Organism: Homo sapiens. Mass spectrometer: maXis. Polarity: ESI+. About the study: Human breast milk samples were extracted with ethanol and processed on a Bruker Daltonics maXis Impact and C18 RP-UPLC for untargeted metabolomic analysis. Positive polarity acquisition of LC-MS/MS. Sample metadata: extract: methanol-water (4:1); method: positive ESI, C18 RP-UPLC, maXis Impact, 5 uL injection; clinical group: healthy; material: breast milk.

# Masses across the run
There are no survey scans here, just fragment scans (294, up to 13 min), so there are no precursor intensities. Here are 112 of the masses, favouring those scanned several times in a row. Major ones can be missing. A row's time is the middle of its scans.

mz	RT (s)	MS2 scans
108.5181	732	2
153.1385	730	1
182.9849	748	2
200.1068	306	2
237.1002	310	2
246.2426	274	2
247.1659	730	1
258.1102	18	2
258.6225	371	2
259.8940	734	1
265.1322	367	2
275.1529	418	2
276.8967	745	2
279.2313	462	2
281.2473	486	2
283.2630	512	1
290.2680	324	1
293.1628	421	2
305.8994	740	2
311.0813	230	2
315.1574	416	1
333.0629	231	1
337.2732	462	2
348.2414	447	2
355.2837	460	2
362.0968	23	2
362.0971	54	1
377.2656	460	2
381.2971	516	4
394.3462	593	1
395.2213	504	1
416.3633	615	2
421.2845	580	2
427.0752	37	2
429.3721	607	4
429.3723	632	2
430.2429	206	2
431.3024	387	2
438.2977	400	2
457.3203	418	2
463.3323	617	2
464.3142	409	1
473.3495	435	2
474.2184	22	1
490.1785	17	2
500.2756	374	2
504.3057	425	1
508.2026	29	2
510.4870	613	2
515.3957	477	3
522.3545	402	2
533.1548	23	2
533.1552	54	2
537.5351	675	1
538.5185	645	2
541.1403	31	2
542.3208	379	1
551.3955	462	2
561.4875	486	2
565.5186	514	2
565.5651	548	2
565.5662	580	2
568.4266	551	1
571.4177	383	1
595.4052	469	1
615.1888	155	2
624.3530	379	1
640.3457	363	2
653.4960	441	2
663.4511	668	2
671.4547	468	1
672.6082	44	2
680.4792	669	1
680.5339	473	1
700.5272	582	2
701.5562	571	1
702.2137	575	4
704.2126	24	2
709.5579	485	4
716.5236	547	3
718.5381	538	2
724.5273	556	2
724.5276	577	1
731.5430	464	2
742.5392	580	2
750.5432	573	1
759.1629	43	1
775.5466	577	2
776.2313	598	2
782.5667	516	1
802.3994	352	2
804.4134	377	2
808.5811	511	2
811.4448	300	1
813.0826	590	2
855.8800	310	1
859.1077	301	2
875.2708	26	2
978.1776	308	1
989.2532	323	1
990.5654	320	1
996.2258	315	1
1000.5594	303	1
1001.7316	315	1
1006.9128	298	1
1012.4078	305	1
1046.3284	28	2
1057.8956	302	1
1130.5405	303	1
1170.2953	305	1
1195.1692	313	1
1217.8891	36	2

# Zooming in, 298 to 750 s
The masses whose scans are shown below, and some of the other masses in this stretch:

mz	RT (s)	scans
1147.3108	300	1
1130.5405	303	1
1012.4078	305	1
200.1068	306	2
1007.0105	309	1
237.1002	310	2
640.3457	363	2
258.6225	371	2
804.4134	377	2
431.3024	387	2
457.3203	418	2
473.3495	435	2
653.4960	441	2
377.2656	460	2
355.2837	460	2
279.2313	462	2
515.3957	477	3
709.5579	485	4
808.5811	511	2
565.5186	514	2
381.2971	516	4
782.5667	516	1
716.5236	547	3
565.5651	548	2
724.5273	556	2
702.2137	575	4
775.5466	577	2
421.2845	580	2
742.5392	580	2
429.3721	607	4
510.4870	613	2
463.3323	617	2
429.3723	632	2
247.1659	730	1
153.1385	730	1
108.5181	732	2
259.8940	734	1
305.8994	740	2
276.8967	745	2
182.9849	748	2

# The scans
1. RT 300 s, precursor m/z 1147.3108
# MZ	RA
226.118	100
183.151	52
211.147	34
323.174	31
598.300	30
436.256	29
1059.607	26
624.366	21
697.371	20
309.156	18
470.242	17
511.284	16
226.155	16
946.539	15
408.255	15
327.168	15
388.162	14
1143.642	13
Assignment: Unassigned.

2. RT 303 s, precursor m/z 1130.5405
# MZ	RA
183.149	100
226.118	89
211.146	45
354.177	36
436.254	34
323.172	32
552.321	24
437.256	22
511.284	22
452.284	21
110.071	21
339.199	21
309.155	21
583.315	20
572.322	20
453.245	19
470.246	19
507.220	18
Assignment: Unknown.

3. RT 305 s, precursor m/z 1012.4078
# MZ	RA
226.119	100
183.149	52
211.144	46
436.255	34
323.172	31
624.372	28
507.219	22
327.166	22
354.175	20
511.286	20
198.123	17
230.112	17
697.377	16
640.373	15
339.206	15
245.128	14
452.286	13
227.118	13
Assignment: Unknown.

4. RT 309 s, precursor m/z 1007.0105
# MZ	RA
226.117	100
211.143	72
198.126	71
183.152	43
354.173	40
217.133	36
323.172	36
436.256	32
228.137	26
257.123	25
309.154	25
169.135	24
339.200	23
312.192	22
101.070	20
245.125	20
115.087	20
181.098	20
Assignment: Fragments with one fitting formula: 115.087 C5H11N2O+.

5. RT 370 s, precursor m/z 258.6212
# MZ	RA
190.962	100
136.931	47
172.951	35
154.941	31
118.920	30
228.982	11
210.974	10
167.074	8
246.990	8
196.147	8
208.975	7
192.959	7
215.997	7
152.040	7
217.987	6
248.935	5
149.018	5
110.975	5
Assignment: Reads as inorganic or metal-containing ion. Estimated probability 0.80.

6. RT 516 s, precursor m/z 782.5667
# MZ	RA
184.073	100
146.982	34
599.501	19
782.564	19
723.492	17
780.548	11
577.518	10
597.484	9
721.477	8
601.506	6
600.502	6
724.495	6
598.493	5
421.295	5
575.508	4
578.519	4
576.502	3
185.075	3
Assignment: Tentative composition C42H82NNaO8P+. Estimated probability 0.64.
Peak assignments: 146.982 = C2H5NaO4P+ | 598.493 = C33H70NNaO4P+ | 599.501 = C37H68NaO4+ | 723.492 = C39H73NaO8P+ (C3H9N lost) | 782.564 = C42H82NNaO8P+ (precursor)

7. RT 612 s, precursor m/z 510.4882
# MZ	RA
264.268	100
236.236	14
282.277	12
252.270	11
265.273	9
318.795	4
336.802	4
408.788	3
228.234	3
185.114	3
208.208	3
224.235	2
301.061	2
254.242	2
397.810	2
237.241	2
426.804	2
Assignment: Ion formula C32H64NO3+; adduct and structure open. This scan alone may not settle the call.

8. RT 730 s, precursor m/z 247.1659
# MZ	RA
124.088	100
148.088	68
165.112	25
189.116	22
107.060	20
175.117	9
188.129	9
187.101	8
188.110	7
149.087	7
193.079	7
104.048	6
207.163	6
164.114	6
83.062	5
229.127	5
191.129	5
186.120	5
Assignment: Ion formula C12H19N6+; adduct and structure open. This scan alone may not settle the call. Estimated probability 0.95.
Peak assignments: 83.062 = C4H7N2+ | 107.060 = C6H7N2+ | 124.088 = C6H10N3+ | 191.129 = C10H15N4+ (C2H4N2 lost)

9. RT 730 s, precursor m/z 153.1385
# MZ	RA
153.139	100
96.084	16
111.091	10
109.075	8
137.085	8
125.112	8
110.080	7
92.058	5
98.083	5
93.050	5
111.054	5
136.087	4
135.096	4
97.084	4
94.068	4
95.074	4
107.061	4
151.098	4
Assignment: Ion formula C9H17N2+; adduct and structure open.

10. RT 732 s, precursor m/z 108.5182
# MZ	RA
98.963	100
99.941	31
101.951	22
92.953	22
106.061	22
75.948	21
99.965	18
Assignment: Reads as inorganic or metal-containing ion. Estimated probability 0.80.

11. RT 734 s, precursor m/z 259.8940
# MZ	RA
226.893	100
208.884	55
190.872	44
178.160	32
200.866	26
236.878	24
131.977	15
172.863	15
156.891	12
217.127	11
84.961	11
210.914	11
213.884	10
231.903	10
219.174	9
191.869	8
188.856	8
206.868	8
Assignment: Reads as inorganic or metal-containing ion. Estimated probability 0.65.

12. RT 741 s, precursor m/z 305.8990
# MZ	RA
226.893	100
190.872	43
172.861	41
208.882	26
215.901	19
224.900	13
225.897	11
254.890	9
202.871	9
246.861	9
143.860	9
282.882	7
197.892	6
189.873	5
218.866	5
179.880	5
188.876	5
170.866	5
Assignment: Reads as inorganic or metal-containing ion. Estimated probability 0.80.

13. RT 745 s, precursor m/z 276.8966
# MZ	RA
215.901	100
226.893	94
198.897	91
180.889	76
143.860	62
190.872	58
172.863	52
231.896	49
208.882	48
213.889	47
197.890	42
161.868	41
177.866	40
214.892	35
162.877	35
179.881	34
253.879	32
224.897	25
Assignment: Reads as inorganic or metal-containing ion. Estimated probability 0.80.

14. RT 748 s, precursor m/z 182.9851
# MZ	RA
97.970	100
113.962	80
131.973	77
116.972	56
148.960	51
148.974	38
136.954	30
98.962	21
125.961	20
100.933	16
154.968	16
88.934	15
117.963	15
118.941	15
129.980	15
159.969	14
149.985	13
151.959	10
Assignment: Reads as inorganic or metal-containing ion. Estimated probability 0.80.

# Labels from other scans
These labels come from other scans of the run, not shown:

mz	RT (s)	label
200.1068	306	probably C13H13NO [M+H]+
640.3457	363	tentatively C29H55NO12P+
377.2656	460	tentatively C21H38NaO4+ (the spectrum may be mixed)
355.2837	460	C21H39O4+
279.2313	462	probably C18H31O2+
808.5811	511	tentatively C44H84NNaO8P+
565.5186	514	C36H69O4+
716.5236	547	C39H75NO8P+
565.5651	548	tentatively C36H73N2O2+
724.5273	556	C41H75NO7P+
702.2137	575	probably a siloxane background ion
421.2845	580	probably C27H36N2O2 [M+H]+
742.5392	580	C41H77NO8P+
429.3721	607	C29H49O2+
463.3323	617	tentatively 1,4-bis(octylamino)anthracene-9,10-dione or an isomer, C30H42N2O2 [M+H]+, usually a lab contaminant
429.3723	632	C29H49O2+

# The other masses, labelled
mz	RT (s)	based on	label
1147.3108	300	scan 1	no label
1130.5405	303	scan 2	no label
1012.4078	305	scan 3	no label
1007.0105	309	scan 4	no label
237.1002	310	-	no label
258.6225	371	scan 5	probably an inorganic or metal-containing ion
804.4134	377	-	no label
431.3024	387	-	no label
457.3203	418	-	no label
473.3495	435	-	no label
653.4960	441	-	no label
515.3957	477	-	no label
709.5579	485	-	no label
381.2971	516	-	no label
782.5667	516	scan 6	tentatively C42H82NNaO8P+
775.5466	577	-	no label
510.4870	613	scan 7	probably C32H64NO3+
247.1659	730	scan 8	probably C12H19N6+
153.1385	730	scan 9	probably C9H17N2+
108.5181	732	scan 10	probably an inorganic or metal-containing ion
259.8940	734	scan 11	probably an inorganic or metal-containing ion
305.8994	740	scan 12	probably an inorganic or metal-containing ion
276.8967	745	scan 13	probably an inorganic or metal-containing ion
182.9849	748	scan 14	probably an inorganic or metal-containing ion